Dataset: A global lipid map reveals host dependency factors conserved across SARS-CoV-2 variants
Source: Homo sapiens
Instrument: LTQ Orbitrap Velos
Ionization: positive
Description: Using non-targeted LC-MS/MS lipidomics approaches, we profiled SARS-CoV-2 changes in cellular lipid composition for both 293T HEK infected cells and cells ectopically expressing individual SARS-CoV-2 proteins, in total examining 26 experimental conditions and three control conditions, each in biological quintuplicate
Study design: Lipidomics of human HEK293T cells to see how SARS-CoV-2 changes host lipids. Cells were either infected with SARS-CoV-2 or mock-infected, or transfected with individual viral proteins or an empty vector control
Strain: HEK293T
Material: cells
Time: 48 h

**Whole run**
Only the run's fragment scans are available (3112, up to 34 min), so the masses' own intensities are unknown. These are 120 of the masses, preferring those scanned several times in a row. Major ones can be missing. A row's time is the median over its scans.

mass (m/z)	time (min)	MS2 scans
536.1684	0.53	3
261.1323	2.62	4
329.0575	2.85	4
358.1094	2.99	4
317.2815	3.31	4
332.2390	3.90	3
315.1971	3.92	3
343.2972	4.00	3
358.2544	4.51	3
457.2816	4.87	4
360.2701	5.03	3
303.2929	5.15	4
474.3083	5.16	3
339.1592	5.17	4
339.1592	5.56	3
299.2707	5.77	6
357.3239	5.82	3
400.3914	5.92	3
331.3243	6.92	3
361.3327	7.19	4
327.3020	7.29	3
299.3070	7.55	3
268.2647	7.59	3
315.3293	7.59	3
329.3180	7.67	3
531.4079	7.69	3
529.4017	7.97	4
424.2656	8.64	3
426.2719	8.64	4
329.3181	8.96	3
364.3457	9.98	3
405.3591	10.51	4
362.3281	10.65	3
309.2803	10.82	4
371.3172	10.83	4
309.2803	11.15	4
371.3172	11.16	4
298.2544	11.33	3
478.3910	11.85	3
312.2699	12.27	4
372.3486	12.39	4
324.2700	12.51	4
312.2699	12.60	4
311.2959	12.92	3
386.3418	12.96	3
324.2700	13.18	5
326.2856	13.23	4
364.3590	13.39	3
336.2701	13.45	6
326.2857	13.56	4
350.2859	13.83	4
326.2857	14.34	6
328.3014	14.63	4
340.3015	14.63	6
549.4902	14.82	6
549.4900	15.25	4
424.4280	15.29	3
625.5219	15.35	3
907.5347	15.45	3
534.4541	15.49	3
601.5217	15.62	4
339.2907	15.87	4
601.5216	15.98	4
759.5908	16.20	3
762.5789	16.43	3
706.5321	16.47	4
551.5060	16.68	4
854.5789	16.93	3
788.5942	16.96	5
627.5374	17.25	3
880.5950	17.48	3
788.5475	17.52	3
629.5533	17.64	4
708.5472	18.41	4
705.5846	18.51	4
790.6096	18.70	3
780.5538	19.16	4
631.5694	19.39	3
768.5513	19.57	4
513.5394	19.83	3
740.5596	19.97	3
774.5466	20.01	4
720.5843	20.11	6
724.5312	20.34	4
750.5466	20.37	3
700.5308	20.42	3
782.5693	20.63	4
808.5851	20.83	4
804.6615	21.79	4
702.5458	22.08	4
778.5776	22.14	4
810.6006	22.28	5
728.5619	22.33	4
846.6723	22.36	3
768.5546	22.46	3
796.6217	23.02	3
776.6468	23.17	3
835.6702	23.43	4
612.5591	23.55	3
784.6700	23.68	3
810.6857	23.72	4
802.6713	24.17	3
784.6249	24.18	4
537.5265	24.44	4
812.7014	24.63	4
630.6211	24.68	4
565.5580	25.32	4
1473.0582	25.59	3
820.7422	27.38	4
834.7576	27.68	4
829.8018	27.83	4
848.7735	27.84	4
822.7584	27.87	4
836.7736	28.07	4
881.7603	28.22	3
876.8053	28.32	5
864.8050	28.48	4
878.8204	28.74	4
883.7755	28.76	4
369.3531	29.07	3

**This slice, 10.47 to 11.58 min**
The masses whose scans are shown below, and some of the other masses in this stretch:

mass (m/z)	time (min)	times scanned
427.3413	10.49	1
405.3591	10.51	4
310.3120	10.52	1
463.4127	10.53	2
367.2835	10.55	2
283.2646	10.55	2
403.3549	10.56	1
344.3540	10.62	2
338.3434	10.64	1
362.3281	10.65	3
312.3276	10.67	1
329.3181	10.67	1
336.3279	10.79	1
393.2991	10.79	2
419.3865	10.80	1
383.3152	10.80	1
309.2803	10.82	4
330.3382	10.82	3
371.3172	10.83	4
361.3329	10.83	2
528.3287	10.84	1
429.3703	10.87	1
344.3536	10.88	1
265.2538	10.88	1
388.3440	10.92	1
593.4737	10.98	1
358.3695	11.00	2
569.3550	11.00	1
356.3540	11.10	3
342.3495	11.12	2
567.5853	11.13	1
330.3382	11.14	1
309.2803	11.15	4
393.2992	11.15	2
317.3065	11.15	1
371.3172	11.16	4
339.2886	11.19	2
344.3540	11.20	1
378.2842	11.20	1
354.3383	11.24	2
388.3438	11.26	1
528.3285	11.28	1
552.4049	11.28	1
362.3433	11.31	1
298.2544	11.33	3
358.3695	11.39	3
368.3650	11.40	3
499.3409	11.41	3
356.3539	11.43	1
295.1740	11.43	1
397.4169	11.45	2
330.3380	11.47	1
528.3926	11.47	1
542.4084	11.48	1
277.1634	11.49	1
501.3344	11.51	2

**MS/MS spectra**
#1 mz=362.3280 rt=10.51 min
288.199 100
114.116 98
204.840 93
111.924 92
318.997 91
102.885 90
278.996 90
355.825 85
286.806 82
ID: Best ion formula, uncertain: C20H44NO4+. A better scan would help confirm this.

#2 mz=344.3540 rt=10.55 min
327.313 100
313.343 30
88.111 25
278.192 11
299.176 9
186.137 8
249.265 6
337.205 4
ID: Best ion formula, uncertain: C21H46NO2+.

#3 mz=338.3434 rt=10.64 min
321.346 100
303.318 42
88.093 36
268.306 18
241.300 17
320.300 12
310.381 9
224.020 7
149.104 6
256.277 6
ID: Best ion formula, uncertain: C22H44NO+. A better scan would help confirm this. Much of the strong signal is not assigned to this ion.

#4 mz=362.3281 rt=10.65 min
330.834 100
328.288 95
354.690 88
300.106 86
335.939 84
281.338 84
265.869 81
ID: Best ion formula, uncertain: C20H44NO4+. A better scan would help confirm this.

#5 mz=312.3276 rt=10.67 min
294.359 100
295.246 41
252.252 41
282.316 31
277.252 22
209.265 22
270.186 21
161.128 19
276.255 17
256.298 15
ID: Best ion formula, uncertain: C20H42NO+. A better scan would help confirm this. Much of the strong signal is not assigned to this ion.

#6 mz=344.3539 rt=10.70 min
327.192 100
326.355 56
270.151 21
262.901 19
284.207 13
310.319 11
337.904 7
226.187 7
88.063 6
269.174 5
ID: Best ion formula, uncertain: C21H46NO2+. Much of the strong signal is not assigned to this ion.

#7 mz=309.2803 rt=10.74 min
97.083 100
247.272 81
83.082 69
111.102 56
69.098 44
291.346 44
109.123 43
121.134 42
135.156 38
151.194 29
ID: Best ion formula, uncertain: C20H37O2+. Much of the strong signal is not assigned to this ion.

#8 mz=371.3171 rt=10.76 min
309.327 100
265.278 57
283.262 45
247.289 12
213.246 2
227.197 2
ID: Best ion formula, uncertain: C22H43O4+. A better scan would help confirm this. Much of the strong signal is not assigned to this ion.

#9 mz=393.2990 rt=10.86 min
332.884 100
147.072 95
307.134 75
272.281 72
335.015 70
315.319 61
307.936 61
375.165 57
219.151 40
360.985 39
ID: The ion is C22H42NaO4+. Another ion of the same compound would help confirm this.

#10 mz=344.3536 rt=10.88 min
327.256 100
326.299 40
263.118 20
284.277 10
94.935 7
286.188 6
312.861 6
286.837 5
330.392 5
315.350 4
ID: Best ion formula, uncertain: C21H46NO2+. Much of the strong signal is not assigned to this ion.

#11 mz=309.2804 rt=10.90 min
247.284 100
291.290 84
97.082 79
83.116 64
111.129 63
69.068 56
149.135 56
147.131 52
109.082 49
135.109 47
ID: Best ion formula, uncertain: C20H37O2+. Much of the strong signal is not assigned to this ion.

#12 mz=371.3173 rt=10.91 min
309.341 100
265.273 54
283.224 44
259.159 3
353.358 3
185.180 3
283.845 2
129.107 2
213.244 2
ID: The ion is C22H43O4+. A better scan would help confirm this. Much of the strong signal is not assigned to this ion.

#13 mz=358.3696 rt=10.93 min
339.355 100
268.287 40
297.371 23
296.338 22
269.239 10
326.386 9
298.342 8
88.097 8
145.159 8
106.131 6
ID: Best ion formula, uncertain: C22H48NO2+.

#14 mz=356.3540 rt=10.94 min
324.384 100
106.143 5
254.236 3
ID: The ion is C22H46NO2+. Much of the strong signal is not assigned to this ion.

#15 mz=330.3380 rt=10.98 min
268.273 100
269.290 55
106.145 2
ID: The ion is C20H44NO2+. Much of the strong signal is not assigned to this ion.

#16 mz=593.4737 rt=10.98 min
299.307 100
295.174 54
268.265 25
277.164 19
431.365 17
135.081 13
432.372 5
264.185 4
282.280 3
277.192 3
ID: Ranked ion formulas (unconfirmed): C35H65N2O3S+ 0.22. Small ions: 135.081 C9H11O+.

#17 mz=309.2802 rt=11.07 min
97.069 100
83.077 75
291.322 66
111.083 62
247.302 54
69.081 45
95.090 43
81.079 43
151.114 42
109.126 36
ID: Best ion formula, uncertain: C20H37O2+. Much of the strong signal is not assigned to this ion.

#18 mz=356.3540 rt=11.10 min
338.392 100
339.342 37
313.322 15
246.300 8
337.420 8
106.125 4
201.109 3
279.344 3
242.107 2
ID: Best ion formula, uncertain: C22H46NO2+. Much of the strong signal is not assigned to this ion.

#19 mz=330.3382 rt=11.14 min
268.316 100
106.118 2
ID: The ion is C20H44NO2+. Much of the strong signal is not assigned to this ion.

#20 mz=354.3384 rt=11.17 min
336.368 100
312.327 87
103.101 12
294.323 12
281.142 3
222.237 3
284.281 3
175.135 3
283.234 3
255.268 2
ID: Best ion formula, uncertain: C22H44NO2+. Much of the strong signal is not assigned to this ion.

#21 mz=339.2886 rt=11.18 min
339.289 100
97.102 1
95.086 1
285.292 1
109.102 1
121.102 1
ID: Likely formula C19H40O3 ([M+Na]+, ion C19H40NaO3+). Another ion of the same compound would help confirm this.
Assigned peaks: 95.086 C7H11+; 97.102 C7H13+; 109.102 C8H13+; 121.102 C9H13+; 339.289 C19H40NaO3+ precursor

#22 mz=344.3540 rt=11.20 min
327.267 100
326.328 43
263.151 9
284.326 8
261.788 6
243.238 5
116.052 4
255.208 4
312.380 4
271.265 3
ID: Best ion formula, uncertain: C21H46NO2+. A better scan would help confirm this. Much of the strong signal is not assigned to this ion.

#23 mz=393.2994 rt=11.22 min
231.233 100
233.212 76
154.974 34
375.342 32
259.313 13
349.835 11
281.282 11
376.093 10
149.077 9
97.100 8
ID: Likely formula C22H42O4 ([M+Na]+, ion C22H42NaO4+). Class: Fatty Acyls. Another ion of the same compound would help confirm this.
Assigned peaks: 231.233 C14H31O2+; 233.212 C13H29O3+

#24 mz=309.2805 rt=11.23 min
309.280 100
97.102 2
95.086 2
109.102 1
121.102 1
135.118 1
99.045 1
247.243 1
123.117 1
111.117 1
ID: The ion is C20H37O2+.
Assigned peaks: 95.086 C7H11+; 97.102 C7H13+; 99.045 C5H7O2+; 109.102 C8H13+; 111.117 C8H15+; 121.102 C9H13+; 123.117 C9H15+; 135.118 C10H15+; 247.243 C18H31+ (loss of C2H6O2); 309.280 C20H37O2+ precursor

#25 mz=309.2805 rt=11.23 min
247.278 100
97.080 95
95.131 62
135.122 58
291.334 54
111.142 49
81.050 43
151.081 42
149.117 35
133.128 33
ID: Best ion formula, uncertain: C20H37O2+. Much of the strong signal is not assigned to this ion.

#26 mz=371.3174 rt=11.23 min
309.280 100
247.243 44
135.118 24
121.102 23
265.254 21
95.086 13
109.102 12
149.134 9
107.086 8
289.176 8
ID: Appears at about the same time as scan 23, and together they fit one molecule, C22H42O4, as [M+Na]+ there and [M+H]+ here. That would make the ion C22H43O4+.
Ranked candidates for C22H42O4 [M+H]+: 2-(2-hydroxyethoxy)ethyl (Z)-octadec-9-enoate, CCCCCCCCC=CCCCCCCCC(=O)OCCOCCO: 48%; other: 52%
Assigned peaks: 95.086 C7H11+; 107.086 C8H11+; 109.102 C8H13+; 121.102 C9H13+; 135.118 C10H15+; 149.134 C11H17+; 265.254 C18H33O+; 309.280 C20H37O2+ (loss of C2H6O2)

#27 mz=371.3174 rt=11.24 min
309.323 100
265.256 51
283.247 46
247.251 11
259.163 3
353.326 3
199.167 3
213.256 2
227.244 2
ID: Elutes with scan 23, and together they fit one molecule, C22H42O4, as [M+Na]+ there and [M+H]+ here. The ion is then C22H43O4+.

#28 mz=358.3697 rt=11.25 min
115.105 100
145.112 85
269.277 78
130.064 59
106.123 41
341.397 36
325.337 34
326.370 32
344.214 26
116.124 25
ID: Best ion formula, uncertain: C22H48NO2+.

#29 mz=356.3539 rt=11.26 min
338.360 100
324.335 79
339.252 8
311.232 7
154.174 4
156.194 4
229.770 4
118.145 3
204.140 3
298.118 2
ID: Best ion formula, uncertain: C22H46NO2+. Much of the strong signal is not assigned to this ion.

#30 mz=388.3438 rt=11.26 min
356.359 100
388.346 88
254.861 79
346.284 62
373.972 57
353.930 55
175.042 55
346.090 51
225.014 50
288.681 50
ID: The ion is C22H46NO4+. A better scan would help confirm this.

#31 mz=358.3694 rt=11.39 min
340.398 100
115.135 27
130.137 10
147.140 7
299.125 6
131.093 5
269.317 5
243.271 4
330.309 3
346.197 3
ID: Best ion formula, uncertain: C22H48NO2+.

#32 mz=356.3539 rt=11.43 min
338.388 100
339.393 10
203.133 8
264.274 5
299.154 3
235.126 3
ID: Best ion formula, uncertain: C22H46NO2+. Much of the strong signal is not assigned to this ion.

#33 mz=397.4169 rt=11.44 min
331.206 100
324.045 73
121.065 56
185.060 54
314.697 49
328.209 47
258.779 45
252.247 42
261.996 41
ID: Best ion formula, uncertain: C25H53N2O+. A better scan would help confirm this.

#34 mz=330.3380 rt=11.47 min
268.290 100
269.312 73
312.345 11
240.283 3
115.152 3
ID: Best ion formula, uncertain: C20H44NO2+. Much of the strong signal is not assigned to this ion.

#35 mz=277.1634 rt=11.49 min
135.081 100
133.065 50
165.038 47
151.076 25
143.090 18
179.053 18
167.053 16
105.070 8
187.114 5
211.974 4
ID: Best ion formula, uncertain: C17H25OS+. Another ion of the same compound would help confirm this.
Assigned peaks: 105.070 C8H9+; 133.065 C9H9O+; 135.081 C9H11O+; 143.090 C8H15S+; 165.038 C9H9OS+; 167.053 C9H11OS+; 179.053 C10H11OS+ (loss of C7H14); 187.114 C13H15O+ (loss of C4H10S)

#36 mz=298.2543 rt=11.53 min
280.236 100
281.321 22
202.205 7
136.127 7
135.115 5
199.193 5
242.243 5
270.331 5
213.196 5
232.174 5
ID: Best ion formula, uncertain: C21H32N+. A better scan would help confirm this. Much of the strong signal is not assigned to this ion.

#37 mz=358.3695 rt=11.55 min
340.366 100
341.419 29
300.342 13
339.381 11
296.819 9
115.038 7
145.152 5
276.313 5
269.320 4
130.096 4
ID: The ion is C22H48NO2+. Much of the strong signal is not assigned to this ion.

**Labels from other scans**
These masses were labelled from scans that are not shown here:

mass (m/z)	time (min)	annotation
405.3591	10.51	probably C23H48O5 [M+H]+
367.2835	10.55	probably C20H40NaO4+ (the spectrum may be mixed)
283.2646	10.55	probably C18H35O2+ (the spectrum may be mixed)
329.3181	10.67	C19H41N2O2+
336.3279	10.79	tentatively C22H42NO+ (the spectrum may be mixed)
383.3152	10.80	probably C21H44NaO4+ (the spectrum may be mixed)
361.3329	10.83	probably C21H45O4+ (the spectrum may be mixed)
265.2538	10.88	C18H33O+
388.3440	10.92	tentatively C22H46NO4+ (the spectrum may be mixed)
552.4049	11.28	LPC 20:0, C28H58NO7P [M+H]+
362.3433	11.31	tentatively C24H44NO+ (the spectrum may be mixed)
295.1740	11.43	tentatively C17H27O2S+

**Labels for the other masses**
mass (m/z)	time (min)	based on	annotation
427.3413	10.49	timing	probably [M+Na]+ of the molecule that gives 405.3591 (C23H48O5)
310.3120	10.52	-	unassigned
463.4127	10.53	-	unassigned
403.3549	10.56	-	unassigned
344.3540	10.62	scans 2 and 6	tentatively C21H46NO2+
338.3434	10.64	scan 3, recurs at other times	tentatively C22H44NO+ (the spectrum may be mixed) (perhaps background, or a peak's tail)
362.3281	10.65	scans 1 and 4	tentatively C20H44NO4+
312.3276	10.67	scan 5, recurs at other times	tentatively C20H42NO+ (the spectrum may be mixed) (perhaps background, or a peak's tail)
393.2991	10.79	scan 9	probably C22H42NaO4+
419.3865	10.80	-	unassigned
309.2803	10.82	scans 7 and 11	tentatively C20H37O2+ (the spectrum may be mixed)
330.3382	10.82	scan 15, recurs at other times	probably C20H44NO2+ (the spectrum may be mixed) (perhaps background, or a peak's tail)
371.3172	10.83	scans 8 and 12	tentatively C22H43O4+ (the spectrum may be mixed)
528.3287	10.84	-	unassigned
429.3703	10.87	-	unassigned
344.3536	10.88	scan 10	tentatively C21H46NO2+ (the spectrum may be mixed)
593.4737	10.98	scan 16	unassigned
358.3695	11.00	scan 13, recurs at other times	tentatively C22H48NO2+ (perhaps background, or a peak's tail)
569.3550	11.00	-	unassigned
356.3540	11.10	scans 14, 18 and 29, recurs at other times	probably C22H46NO2+ (the spectrum may be mixed) (perhaps background, or a peak's tail)
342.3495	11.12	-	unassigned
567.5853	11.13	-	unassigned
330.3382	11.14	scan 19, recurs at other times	probably C20H44NO2+ (the spectrum may be mixed) (perhaps background, or a peak's tail)
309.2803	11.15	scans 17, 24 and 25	tentatively C20H37O2+ (the spectrum may be mixed)
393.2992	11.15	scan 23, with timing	probably [M+Na]+ of the molecule that gives 371.3172 (C22H42O4)
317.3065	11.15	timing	probably [M+H]+ of the molecule that gives 339.2886 (C19H40O3)
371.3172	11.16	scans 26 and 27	probably C22H42O4 [M+H]+
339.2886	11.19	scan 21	probably C19H40O3 [M+Na]+
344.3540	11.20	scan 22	tentatively C21H46NO2+ (the spectrum may be mixed)
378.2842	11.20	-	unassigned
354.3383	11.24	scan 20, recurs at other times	tentatively C22H44NO2+ (the spectrum may be mixed) (perhaps background, or a peak's tail)
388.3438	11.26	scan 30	probably C22H46NO4+
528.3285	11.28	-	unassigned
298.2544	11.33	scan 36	tentatively C21H32N+ (the spectrum may be mixed)
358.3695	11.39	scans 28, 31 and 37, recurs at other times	tentatively C22H48NO2+ (perhaps background, or a peak's tail)
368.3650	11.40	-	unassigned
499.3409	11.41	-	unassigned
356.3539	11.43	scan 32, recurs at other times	tentatively C22H46NO2+ (the spectrum may be mixed) (perhaps background, or a peak's tail)
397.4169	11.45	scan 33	tentatively C25H53N2O+
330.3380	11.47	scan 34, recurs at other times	tentatively C20H44NO2+ (the spectrum may be mixed) (perhaps background, or a peak's tail)
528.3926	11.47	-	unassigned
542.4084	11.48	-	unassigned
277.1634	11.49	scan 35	tentatively C17H25OS+
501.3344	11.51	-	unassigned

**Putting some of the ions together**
- At 10.51 min, 2 masses probably come from one molecule, C23H48O5: 405.3591 [M+H]+ and 427.3413 [M+Na]+.
- At 11.16 min, 2 masses probably come from one molecule, C22H42O4: 371.3172 [M+H]+ and 393.2992 [M+Na]+.
- At 11.19 min, 2 masses probably come from one molecule, C19H40O3: 339.2886 [M+Na]+ and 317.3065 [M+H]+.